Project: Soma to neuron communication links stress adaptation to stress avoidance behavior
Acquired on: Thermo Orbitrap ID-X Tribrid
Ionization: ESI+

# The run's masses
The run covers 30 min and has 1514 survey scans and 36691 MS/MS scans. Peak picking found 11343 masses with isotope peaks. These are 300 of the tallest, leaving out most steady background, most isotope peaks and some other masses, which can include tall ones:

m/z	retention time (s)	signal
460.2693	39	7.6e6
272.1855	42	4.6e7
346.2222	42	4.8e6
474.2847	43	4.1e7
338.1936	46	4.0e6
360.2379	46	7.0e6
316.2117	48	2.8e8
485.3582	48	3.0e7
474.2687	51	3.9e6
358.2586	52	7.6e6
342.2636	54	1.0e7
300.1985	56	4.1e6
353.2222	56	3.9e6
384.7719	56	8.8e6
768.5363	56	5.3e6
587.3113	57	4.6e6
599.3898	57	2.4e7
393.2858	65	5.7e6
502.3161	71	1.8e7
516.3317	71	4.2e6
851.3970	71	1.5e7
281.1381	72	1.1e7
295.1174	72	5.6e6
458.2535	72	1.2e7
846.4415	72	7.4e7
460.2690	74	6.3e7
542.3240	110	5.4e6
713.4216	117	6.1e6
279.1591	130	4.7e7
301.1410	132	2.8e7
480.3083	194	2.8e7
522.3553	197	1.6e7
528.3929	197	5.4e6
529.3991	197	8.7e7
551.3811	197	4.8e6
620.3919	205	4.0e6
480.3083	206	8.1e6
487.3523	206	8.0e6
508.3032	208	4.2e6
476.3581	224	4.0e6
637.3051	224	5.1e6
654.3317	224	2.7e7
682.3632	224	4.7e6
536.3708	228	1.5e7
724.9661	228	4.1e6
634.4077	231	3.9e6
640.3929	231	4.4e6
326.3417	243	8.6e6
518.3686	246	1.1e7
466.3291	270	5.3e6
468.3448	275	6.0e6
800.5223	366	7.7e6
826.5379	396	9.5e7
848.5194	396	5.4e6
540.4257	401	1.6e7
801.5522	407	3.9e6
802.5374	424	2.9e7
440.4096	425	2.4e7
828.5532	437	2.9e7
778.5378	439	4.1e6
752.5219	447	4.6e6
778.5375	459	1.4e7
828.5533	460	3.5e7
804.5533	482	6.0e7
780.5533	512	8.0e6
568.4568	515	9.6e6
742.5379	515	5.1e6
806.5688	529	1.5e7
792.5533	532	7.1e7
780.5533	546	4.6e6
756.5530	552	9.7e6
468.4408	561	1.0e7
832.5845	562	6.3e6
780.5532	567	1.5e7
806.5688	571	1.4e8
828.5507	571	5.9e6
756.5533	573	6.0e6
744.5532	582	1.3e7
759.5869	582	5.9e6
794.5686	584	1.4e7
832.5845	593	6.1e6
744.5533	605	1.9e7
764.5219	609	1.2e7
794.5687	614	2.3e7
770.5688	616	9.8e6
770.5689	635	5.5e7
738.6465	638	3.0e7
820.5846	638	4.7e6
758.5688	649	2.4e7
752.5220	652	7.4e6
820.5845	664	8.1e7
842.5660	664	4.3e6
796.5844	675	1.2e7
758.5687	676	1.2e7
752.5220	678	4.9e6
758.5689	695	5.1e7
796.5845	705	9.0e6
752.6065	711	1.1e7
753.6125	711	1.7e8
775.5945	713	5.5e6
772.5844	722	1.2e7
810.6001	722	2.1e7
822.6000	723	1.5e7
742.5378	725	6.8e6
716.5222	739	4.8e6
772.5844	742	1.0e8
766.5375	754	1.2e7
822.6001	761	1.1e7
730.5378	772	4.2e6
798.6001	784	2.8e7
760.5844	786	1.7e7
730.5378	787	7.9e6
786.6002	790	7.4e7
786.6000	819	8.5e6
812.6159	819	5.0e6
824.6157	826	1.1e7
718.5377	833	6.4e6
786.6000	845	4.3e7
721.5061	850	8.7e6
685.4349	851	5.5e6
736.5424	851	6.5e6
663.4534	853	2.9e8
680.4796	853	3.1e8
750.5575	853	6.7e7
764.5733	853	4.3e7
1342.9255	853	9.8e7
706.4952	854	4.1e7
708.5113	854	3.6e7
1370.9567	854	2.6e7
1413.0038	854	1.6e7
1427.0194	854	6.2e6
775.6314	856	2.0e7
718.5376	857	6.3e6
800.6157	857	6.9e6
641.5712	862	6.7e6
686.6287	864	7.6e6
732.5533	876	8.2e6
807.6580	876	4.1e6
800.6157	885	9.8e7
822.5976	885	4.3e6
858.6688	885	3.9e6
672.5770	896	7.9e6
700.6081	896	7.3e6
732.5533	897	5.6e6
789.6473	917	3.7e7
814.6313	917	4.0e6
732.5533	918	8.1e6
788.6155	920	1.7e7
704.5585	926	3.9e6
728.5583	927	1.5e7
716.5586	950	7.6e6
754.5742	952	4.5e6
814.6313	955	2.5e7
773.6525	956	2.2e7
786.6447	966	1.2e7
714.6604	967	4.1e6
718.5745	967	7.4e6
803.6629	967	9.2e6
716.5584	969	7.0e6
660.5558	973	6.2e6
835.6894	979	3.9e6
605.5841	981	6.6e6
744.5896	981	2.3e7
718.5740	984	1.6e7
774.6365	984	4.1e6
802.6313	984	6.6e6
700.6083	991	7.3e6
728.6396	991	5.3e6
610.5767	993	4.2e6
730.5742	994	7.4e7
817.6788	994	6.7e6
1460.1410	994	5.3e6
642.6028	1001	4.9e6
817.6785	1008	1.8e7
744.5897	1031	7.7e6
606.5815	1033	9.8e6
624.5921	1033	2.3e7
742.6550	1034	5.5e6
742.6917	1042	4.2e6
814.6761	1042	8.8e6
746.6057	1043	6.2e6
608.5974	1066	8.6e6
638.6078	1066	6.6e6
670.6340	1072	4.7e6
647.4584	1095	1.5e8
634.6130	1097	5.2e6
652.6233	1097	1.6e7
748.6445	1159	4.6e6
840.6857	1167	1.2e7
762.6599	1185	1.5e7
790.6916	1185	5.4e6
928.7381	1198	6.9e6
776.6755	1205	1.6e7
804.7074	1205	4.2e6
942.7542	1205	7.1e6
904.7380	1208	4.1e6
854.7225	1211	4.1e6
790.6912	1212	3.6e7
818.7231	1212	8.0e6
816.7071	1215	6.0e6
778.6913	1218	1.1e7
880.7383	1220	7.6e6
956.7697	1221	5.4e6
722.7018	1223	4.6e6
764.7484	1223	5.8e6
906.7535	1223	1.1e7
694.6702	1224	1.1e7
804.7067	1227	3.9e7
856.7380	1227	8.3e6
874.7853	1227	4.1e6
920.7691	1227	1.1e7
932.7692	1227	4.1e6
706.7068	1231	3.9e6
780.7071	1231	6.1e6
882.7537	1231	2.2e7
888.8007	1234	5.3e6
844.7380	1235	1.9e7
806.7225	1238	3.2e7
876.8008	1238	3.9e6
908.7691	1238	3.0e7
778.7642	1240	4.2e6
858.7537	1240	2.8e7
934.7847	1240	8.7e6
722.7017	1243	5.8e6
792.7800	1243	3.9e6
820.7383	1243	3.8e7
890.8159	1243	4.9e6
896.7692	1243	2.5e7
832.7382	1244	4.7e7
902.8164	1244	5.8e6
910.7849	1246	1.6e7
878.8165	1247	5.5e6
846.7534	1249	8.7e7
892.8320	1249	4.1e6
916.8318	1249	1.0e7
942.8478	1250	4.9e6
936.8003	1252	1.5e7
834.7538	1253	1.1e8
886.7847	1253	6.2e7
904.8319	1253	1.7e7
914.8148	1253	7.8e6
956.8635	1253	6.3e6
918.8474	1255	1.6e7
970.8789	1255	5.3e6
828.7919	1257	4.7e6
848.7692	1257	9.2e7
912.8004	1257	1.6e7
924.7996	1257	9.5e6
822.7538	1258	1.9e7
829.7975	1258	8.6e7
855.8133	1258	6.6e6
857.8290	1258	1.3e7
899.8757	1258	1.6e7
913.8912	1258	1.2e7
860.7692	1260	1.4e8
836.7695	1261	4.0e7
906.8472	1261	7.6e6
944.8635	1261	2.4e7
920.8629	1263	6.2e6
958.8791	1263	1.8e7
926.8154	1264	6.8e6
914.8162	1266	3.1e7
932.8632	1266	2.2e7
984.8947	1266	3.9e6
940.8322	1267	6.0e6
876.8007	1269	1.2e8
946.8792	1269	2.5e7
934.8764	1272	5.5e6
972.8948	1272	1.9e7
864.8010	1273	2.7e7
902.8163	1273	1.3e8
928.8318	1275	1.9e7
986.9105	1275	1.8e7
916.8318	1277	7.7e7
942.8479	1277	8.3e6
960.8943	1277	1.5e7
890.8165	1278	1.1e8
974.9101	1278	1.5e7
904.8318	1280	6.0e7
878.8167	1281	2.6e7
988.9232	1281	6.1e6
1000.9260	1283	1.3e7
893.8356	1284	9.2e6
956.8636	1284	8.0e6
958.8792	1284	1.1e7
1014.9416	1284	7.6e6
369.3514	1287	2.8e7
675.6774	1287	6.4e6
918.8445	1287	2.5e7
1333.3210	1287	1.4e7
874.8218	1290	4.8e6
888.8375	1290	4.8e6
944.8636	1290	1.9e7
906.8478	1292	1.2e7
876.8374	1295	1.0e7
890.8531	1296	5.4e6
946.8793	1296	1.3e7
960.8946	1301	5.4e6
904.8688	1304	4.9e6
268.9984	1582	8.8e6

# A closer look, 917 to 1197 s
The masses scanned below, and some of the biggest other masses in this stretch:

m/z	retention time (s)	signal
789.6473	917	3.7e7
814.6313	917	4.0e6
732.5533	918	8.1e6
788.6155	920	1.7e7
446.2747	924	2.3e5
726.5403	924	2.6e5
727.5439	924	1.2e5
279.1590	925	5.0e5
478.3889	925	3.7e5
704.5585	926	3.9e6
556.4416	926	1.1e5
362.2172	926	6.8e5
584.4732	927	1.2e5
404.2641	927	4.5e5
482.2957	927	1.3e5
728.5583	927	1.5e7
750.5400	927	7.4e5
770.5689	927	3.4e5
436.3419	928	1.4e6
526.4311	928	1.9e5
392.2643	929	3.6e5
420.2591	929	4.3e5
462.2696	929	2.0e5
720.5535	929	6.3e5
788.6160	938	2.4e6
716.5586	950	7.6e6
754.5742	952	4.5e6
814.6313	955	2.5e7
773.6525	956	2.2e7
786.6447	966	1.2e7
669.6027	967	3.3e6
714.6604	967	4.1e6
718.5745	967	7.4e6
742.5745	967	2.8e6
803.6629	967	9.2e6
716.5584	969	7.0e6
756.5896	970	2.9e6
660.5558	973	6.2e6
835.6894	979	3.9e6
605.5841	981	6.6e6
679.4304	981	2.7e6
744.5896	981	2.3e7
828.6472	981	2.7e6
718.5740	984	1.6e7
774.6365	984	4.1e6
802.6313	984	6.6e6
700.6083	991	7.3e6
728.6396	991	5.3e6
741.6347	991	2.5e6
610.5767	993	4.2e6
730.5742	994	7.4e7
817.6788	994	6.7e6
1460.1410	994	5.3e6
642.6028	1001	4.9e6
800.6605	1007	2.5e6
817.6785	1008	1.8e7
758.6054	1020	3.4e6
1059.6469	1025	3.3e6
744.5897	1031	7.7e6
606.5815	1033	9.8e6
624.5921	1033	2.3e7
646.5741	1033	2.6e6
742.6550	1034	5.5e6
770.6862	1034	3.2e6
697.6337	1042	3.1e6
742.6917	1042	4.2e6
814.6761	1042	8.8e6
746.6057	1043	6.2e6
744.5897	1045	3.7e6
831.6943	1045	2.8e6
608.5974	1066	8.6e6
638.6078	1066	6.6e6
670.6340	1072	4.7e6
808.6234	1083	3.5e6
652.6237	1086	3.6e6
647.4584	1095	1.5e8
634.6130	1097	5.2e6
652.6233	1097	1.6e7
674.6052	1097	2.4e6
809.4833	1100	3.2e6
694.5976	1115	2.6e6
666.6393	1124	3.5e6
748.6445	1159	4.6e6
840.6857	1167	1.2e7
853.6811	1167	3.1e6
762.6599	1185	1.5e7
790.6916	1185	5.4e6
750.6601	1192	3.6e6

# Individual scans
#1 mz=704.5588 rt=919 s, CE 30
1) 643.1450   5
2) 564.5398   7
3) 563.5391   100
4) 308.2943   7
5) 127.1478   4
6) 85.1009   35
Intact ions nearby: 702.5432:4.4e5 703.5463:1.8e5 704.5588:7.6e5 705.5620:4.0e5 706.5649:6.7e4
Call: Composition C39H79NO7P+; not identified further.
Peaks:
- m/z 563.5391 C37H71O3+
- m/z 308.2943 C20H38NO+
- m/z 127.1478 C9H19+
- m/z 85.1009 C6H13+

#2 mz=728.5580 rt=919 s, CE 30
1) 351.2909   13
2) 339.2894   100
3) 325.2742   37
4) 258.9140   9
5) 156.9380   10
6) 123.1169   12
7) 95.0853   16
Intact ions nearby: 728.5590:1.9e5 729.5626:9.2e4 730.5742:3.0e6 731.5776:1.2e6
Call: Composition C41H79NO7P+; not identified further.
Peaks:
- m/z 351.2909 C25H37N+•
- m/z 339.2894 C21H39O3+
- m/z 123.1169 C9H15+
- m/z 95.0853 C7H11+

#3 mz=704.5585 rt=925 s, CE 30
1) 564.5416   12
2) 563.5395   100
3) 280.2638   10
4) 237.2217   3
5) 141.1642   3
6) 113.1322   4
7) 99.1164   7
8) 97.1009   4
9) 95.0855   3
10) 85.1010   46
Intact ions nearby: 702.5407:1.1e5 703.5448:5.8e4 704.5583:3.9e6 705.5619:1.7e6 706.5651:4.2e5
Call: C39H79NO7P+; most likely C39H78NO7P as [M+H]+. No structure assigned.
Peaks:
- m/z 563.5395 C37H71O3+
- m/z 280.2638 C18H34NO+
- m/z 113.1322 C8H17+
- m/z 99.1164 C7H15+
- m/z 85.1010 C6H13+

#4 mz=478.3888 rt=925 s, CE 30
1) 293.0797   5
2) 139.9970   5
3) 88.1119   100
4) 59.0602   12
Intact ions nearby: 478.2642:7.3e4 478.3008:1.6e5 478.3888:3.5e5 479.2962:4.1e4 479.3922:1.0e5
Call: Composition C29H52NO4+; not identified further.
Peaks:
- m/z 88.1119 C5H14N+

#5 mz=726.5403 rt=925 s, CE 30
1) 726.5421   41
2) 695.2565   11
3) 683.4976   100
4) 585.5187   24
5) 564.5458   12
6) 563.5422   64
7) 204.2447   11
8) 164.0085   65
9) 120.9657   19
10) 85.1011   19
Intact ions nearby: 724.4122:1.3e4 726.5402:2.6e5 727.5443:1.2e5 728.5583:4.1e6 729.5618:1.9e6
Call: Comes out with scan 3, and the two masses fit one molecule, C39H78NO7P, as [M+H]+ there and [M+Na]+ here. So this ion is probably C39H78NNaO7P+.
Peaks:
- m/z 726.5421 C39H78NNaO7P+ (precursor)
- m/z 683.4976 C37H73NaO7P+
- m/z 164.0085 C2H8NNaO4P+
- m/z 85.1011 C6H13+

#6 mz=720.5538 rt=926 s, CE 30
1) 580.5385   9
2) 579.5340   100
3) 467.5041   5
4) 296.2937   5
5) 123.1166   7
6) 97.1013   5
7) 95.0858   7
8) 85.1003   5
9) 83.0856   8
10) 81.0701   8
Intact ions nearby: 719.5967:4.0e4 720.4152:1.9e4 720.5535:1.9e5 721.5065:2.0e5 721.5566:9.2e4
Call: [M+H]+ of PE 34:0, C39H78NO8P (rule-based lipid annotation). Only the total of carbons and double bonds is known.
Peaks:
- m/z 579.5340 C37H71O4+
- m/z 296.2937 C19H38NO+
- m/z 123.1166 C9H15+
- m/z 97.1013 C7H13+
- m/z 95.0858 C7H11+
- m/z 85.1003 C6H13+
- m/z 83.0856 C6H11+
- m/z 81.0701 C6H9+

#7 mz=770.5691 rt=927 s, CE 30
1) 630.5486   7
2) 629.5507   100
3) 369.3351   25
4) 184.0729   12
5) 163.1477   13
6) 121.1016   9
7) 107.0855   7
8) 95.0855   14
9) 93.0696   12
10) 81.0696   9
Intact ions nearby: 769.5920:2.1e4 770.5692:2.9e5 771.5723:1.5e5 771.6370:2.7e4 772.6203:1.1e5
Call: Composition C43H81NO8P+; not identified further. Likely class: Glycerophospholipids.
Peaks:
- m/z 629.5507 C41H73O4+
- m/z 369.3351 C23H45O3+
- m/z 184.0729 C5H15NO4P+
- m/z 163.1477 C12H19+
- m/z 121.1016 C9H13+
- m/z 107.0855 C8H11+
- m/z 95.0855 C7H11+
- m/z 93.0696 C7H9+
- m/z 81.0696 C6H9+

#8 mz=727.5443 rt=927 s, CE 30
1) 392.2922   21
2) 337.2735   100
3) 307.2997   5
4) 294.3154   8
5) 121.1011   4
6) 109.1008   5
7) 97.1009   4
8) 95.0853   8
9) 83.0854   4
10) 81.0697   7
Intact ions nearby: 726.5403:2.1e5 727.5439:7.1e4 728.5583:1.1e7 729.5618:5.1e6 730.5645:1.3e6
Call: Likely the lipid PE O-34:1 (C39H78NO7P, [M+Na]+). The selected precursor is its M+1 isotope peak.

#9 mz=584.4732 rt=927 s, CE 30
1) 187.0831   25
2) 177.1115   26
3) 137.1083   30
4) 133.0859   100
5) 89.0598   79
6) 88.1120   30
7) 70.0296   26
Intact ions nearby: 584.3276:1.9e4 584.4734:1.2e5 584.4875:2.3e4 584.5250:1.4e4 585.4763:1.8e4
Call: Composition C30H66NO9+; not identified further.
Peaks:
- m/z 177.1115 C8H17O4+
- m/z 133.0859 C6H13O3+
- m/z 89.0598 C4H9O2+

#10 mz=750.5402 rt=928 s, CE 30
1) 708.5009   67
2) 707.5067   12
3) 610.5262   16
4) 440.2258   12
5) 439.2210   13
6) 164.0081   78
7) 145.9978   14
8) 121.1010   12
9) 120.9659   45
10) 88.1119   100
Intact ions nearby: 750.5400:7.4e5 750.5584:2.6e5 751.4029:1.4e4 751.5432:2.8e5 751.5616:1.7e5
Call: C41H78NNaO7P+; most likely C41H78NO7P as [M+Na]+. No structure assigned.
Peaks:
- m/z 439.2210 C21H37NaO6P+
- m/z 164.0081 C2H8NNaO4P+
- m/z 145.9978 C2H6NNaO3P+
- m/z 121.1010 C9H13+
- m/z 88.1119 C5H14N+

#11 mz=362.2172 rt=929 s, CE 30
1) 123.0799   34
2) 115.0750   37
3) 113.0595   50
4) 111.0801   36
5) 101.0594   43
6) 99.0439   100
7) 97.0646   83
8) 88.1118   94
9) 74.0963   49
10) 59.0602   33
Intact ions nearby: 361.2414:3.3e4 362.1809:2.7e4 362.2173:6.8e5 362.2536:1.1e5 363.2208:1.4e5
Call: Tentative composition C17H32NO7+.
Peaks:
- m/z 123.0799 C8H11O+
- m/z 115.0750 C6H11O2+
- m/z 113.0595 C6H9O2+
- m/z 111.0801 C7H11O+
- m/z 101.0594 C5H9O2+
- m/z 99.0439 C5H7O2+
- m/z 97.0646 C6H9O+

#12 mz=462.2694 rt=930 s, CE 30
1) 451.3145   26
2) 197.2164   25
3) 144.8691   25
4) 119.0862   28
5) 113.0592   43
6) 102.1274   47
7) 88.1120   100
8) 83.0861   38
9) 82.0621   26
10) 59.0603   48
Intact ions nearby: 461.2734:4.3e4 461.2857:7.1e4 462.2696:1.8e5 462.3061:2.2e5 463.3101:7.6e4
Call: Low-mass fragments fit 113.0592 C6H9O2+, 102.1274 C6H16N+, 88.1120 C5H14N+, 59.0603 C2H7N2+. The spectrum may be mixed.

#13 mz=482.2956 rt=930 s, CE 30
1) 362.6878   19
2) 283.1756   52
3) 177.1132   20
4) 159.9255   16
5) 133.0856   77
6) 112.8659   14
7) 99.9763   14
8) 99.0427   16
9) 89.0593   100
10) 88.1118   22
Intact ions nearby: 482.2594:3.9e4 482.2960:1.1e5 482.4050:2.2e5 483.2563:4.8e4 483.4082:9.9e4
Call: Composition C22H44NO10+; not identified further.
Peaks:
- m/z 283.1756 C12H27O7+
- m/z 133.0856 C6H13O3+
- m/z 89.0593 C4H9O2+
- m/z 88.1118 C5H14N+

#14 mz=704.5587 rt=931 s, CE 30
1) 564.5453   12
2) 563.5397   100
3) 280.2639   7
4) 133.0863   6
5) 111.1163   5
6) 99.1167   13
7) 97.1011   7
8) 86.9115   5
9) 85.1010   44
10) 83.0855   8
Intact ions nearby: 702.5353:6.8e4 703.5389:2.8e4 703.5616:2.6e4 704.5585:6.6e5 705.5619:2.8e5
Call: Composition C39H79NO7P+; not identified further. Likely class: Glycerophospholipids.
Peaks:
- m/z 563.5397 C37H71O3+
- m/z 280.2639 C18H34NO+
- m/z 111.1163 C8H15+
- m/z 99.1167 C7H15+
- m/z 97.1011 C7H13+
- m/z 85.1010 C6H13+
- m/z 83.0855 C6H11+

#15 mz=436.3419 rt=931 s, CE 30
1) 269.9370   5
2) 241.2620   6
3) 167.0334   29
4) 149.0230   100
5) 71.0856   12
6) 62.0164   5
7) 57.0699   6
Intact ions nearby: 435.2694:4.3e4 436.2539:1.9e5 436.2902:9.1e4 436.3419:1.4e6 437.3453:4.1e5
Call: C26H46NO4+; most likely C26H42O4 as [M+NH4]+. No structure assigned.
Peaks:
- m/z 167.0334 C8H7O4+
- m/z 149.0230 C8H5O3+
- m/z 71.0856 C5H11+
- m/z 57.0699 C4H9+
Ranked candidates for C26H42O4 [M+NH4]+:
- Dinonyl phthalate, CCCCCCCCCOC(=O)c1ccccc1C(=O)OCCCCCCCCC (0.11)
- Octyl decyl phthalate, CCCCCCCCCCOC(=O)c1ccccc1C(=O)OCCCCCCCC (0.05)
- 1-O-heptyl 2-O-undecyl benzene-1,2-dicarboxylate, CCCCCCCCCCCOC(=O)c1ccccc1C(=O)OCCCCCCC (0.04)
- bis(2-ethylheptyl) benzene-1,2-dicarboxylate, CCCCCC(CC)COC(=O)c1ccccc1C(=O)OCC(CC)CCCCC (0.03)
- not listed (0.77)

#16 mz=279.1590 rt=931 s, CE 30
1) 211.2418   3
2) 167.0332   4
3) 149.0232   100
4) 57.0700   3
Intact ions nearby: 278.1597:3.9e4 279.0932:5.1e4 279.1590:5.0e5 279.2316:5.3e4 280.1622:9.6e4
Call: [M+H]+ of C16H22O4; best candidate, uncertain: MEHP, CCCCC(CC)COC(=O)c1ccccc1C(=O)O. Likely class: Benzene and substituted derivatives.
Peaks:
- m/z 167.0332 C8H7O4+
- m/z 149.0232 C8H5O3+
Ranked candidates for C16H22O4 [M+H]+:
- MEHP, CCCCC(CC)COC(=O)c1ccccc1C(=O)O (0.66)
- Octyl hydrogen phthalate, CCCCCCCCOC(=O)c1ccccc1C(=O)O (0.04)
- not listed (0.30)

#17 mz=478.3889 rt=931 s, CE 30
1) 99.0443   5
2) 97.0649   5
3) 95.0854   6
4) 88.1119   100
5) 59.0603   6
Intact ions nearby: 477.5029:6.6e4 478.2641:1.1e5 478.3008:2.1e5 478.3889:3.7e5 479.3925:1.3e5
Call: Tentative composition C29H52NO4+. The spectrum may be mixed.
Peaks:
- m/z 99.0443 C5H7O2+
- m/z 97.0649 C6H9O+
- m/z 95.0854 C7H11+
- m/z 88.1119 C5H14N+

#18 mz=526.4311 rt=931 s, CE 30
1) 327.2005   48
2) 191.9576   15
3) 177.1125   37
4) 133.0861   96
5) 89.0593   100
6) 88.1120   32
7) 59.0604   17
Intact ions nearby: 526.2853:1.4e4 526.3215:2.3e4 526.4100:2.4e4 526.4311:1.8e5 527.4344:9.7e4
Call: Composition C27H60NO8+; not identified further. Likely class: Organooxygen compounds.
Peaks:
- m/z 327.2005 C14H31O8+

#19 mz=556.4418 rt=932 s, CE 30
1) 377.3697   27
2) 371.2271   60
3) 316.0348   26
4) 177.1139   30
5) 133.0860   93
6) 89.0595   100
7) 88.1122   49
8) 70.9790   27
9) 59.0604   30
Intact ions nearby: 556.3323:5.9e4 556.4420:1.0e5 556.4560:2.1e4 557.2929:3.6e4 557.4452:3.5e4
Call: Composition C28H62NO9+; not identified further.
Peaks:
- m/z 371.2271 C16H35O9+
- m/z 177.1139 C11H15NO+•
- m/z 133.0860 C6H13O3+
- m/z 89.0595 C4H9O2+

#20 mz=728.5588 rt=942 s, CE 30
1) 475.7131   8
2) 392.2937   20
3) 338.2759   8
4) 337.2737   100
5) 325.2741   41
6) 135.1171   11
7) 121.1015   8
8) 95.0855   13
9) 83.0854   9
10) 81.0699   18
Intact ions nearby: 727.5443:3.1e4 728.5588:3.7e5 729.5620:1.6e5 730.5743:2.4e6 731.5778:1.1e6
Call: This mass peaks at the same time as that of scan 10, and the two masses fit one molecule, C41H78NO7P, as [M+Na]+ there and [M+H]+ here. So this ion is probably C41H79NO7P+.
Peaks:
- m/z 392.2937 C27H38NO+
- m/z 337.2737 C21H37O3+
- m/z 325.2741 C20H37O3+
- m/z 135.1171 C10H15+
- m/z 121.1015 C9H13+
- m/z 95.0855 C7H11+
- m/z 83.0854 C6H11+
- m/z 81.0699 C6H9+

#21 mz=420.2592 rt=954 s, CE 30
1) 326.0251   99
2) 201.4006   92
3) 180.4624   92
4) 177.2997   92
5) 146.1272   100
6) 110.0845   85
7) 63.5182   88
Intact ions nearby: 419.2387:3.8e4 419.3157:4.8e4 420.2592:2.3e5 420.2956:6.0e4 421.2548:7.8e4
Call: Tentative composition C20H38NO8+. This scan alone may not settle the call. Some main peaks are unassigned, so the spectrum may be mixed.

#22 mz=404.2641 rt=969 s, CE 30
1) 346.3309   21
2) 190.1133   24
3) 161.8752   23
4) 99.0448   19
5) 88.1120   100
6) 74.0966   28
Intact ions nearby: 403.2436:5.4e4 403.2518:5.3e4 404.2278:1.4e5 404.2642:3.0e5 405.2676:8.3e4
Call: Tentative composition C20H38NO7+. Another ion of the same compound would help confirm this.
Peaks:
- m/z 99.0448 C5H7O2+
- m/z 88.1120 C5H14N+
- m/z 74.0966 C4H12N+

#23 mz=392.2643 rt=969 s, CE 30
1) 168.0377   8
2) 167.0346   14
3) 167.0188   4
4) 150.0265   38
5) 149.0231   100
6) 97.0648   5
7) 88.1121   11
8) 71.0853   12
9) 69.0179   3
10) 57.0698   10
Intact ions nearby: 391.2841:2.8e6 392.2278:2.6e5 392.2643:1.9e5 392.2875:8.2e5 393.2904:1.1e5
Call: Tentative composition C19H38NO7+. Another ion of the same compound would help confirm this. The spectrum may be mixed.
Peaks:
- m/z 167.0346 C8H7O4+
- m/z 149.0231 C8H5O3+
- m/z 97.0648 C6H9O+
- m/z 88.1121 C5H14N+
- m/z 71.0853 C5H11+
- m/z 57.0698 C4H9+

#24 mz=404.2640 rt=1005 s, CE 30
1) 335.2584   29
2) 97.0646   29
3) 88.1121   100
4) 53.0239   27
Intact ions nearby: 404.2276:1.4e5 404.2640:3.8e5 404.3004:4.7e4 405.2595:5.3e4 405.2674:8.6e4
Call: Tentative composition C20H38NO7+. This scan alone may not settle the call.
Peaks:
- m/z 97.0646 C6H9O+
- m/z 88.1121 C5H14N+

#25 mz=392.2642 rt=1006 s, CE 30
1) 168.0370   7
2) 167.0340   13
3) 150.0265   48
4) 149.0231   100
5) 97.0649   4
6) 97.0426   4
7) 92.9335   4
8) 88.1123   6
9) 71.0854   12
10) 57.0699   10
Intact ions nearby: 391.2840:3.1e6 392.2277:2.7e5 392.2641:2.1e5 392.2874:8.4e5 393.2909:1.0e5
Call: Low-mass fragments fit 88.1123 C5H14N+, 71.0854 C5H11+, 57.0699 C4H9+. The spectrum may be mixed.

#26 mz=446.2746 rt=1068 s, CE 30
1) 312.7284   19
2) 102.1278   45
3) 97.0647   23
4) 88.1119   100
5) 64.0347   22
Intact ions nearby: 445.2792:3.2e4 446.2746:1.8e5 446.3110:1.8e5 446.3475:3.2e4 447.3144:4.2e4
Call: Candidate ion formulas, none certain: C22H40NO8+ 0.79. Low-mass fragments fit 102.1278 C6H16N+, 97.0647 C6H9O+, 88.1119 C5H14N+. The spectrum may be mixed.

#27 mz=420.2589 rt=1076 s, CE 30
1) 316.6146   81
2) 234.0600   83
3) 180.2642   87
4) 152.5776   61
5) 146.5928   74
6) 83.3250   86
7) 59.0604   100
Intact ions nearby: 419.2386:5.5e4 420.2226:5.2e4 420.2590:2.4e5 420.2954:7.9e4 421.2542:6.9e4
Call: Tentative composition C20H38NO8+. This scan alone may not settle the call. Some main peaks are unassigned, so the spectrum may be mixed.

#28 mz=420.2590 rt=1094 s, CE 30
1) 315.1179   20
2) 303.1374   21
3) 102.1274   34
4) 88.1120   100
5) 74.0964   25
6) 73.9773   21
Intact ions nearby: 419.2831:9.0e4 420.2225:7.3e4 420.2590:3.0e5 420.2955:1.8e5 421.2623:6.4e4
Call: Tentative composition C20H38NO8+.
Peaks:
- m/z 102.1274 C6H16N+
- m/z 88.1120 C5H14N+
- m/z 74.0964 C4H12N+

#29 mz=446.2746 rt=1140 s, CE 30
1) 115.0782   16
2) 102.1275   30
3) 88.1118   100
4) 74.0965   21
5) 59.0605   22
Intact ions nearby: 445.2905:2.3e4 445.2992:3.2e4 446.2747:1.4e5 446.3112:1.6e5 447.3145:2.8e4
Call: Low-mass fragments fit 102.1275 C6H16N+, 88.1118 C5H14N+, 74.0965 C4H12N+, 59.0605 C2H7N2+. The spectrum may be mixed.

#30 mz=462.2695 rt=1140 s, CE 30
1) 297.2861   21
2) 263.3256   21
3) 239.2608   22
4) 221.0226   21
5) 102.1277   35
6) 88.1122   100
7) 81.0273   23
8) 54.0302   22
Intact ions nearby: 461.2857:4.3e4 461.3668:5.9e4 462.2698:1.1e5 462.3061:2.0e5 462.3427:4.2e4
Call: Candidate ion formulas, none certain: C22H40NO9+ 0.58. Low-mass fragments fit 102.1277 C6H16N+, 88.1122 C5H14N+. The spectrum may be mixed.

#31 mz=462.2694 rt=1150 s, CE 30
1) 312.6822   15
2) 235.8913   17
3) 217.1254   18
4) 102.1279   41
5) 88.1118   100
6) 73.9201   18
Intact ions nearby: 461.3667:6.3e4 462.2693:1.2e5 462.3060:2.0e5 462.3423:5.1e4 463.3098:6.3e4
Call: Low-mass fragments fit 102.1279 C6H16N+, 88.1118 C5H14N+. The spectrum may be mixed.

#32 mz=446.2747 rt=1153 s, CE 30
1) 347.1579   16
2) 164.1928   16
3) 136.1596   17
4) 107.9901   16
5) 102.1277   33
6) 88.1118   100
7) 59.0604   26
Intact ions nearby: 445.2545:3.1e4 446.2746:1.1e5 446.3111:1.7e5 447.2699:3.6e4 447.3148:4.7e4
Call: Low-mass fragments fit 102.1277 C6H16N+, 88.1118 C5H14N+, 59.0604 C2H7N2+. The spectrum may be mixed.

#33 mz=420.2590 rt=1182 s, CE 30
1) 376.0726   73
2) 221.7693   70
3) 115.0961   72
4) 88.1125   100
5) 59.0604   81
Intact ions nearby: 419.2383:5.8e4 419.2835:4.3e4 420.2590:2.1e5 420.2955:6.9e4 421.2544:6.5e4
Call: Tentative composition C20H38NO8+. This scan alone may not settle the call. Some main peaks are unassigned, so the spectrum may be mixed.

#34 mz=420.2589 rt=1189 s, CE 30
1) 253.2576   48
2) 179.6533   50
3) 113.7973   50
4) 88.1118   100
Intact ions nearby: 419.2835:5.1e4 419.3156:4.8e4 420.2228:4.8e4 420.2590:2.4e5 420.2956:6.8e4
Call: Tentative composition C20H38NO8+. This scan alone may not settle the call. Some main peaks are unassigned, so the spectrum may be mixed.

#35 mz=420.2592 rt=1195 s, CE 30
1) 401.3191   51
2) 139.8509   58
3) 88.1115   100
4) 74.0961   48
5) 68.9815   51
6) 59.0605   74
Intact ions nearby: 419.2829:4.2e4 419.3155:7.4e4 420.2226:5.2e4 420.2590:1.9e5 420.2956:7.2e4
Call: Tentative composition C20H38NO8+. This scan alone may not settle the call. Some main peaks are unassigned, so the spectrum may be mixed.

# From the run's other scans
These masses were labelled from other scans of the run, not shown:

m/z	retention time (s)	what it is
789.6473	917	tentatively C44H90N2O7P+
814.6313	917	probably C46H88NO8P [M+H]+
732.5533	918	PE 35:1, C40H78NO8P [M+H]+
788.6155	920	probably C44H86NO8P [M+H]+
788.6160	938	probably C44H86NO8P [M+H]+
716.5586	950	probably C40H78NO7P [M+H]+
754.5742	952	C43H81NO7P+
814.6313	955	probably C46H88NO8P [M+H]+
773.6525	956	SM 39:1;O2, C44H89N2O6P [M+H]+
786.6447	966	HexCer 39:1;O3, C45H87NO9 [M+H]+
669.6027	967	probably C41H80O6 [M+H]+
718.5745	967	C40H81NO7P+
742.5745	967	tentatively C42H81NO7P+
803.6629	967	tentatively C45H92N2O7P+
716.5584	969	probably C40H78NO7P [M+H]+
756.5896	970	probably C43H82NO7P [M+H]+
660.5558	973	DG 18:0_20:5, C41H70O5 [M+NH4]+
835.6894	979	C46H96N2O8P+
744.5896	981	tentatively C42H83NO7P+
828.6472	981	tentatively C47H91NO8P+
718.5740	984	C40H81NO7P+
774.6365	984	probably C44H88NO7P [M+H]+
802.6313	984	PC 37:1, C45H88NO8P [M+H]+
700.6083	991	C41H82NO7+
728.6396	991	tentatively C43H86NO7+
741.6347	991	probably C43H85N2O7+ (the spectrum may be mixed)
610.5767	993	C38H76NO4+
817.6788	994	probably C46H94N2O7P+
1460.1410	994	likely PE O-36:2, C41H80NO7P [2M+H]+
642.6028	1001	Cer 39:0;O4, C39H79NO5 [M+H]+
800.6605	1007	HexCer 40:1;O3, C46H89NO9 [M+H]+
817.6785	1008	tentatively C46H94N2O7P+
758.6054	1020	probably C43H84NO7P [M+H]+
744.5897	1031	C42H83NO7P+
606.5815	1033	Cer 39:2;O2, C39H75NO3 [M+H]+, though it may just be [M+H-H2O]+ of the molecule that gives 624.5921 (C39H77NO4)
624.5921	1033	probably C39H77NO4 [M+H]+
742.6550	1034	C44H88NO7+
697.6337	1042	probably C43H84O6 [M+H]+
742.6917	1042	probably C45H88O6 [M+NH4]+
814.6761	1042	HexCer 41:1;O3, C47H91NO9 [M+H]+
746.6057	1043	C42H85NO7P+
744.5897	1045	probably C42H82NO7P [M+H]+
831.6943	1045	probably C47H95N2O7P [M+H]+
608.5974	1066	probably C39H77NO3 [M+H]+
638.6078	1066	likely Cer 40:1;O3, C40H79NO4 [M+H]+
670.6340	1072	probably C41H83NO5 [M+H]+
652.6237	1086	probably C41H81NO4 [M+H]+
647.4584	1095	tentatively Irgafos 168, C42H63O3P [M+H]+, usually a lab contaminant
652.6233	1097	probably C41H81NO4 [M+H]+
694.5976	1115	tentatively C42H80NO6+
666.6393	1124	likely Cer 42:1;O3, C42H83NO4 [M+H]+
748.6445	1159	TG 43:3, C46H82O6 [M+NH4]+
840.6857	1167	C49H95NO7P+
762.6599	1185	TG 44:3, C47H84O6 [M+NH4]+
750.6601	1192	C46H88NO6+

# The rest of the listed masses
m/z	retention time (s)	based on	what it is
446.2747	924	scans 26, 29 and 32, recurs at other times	unknown (perhaps background, or a peak's tail)
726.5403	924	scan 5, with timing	probably [M+Na]+ of the molecule that gives 704.5585 (C39H78NO7P)
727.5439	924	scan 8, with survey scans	probably an isotope peak of 726.5403
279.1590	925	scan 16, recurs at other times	tentatively MEHP, C16H22O4 [M+H]+, usually a lab contaminant (perhaps background, or a peak's tail)
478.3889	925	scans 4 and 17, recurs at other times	C29H52NO4+ (perhaps background, or a peak's tail)
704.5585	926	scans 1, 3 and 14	probably C39H78NO7P [M+H]+
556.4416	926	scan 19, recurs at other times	C28H62NO9+ (perhaps background, or a peak's tail)
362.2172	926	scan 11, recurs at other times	tentatively C17H32NO7+ (perhaps background, or a peak's tail)
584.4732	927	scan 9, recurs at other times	C30H66NO9+ (perhaps background, or a peak's tail)
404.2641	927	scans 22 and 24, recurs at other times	tentatively C20H38NO7+ (perhaps background, or a peak's tail)
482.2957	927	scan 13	C22H44NO10+
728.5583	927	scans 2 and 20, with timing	probably [M+H]+ of the molecule that gives 750.5400 (C41H78NO7P)
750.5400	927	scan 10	probably C41H78NO7P [M+Na]+
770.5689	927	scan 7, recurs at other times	C43H81NO8P+ (perhaps background, or a peak's tail)
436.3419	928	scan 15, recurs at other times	probably C26H42O4 [M+NH4]+ (perhaps background, or a peak's tail)
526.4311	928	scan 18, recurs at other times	C27H60NO8+ (perhaps background, or a peak's tail)
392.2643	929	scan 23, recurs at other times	tentatively C19H38NO7+ (the spectrum may be mixed) (perhaps background, or a peak's tail)
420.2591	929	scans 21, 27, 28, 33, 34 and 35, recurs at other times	tentatively C20H38NO8+ (the spectrum may be mixed) (perhaps background, or a peak's tail)
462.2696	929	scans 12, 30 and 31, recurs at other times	unknown (perhaps background, or a peak's tail)
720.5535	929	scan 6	PE 34:0, C39H78NO8P [M+H]+
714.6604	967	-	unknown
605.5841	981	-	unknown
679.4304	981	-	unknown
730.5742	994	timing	probably [M+H]+ of the molecule that gives 1460.1410 (likely PE O-36:2)
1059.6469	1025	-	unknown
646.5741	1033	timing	probably [M+Na]+ of the molecule that gives 624.5921 (C39H77NO4)
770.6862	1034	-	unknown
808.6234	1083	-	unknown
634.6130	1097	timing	probably [M+H-H2O]+ of the molecule that gives 652.6233 (C41H81NO4)
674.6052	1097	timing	probably [M+Na]+ of the molecule that gives 652.6233 (C41H81NO4)
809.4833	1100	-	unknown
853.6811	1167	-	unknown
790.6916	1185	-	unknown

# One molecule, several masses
- At 926 s, 2 masses probably come from one molecule, C39H78NO7P: 704.5585 [M+H]+ and 726.5403 [M+Na]+.
- At 927 s, 2 masses probably come from one molecule, C41H78NO7P: 750.5400 [M+Na]+ and 728.5583 [M+H]+.
- At 994 s, 2 masses probably come from one molecule, likely PE O-36:2 (C41H80NO7P): 1460.1410 [2M+H]+ and 730.5742 [M+H]+.
- At 1033 s, 2 masses probably come from one molecule, C39H77NO4: 624.5921 [M+H]+ and 646.5741 [M+Na]+.
- At 1097 s, 3 masses probably come from one molecule, C41H81NO4: 652.6233 [M+H]+, 674.6052 [M+Na]+ and 634.6130 [M+H-H2O]+.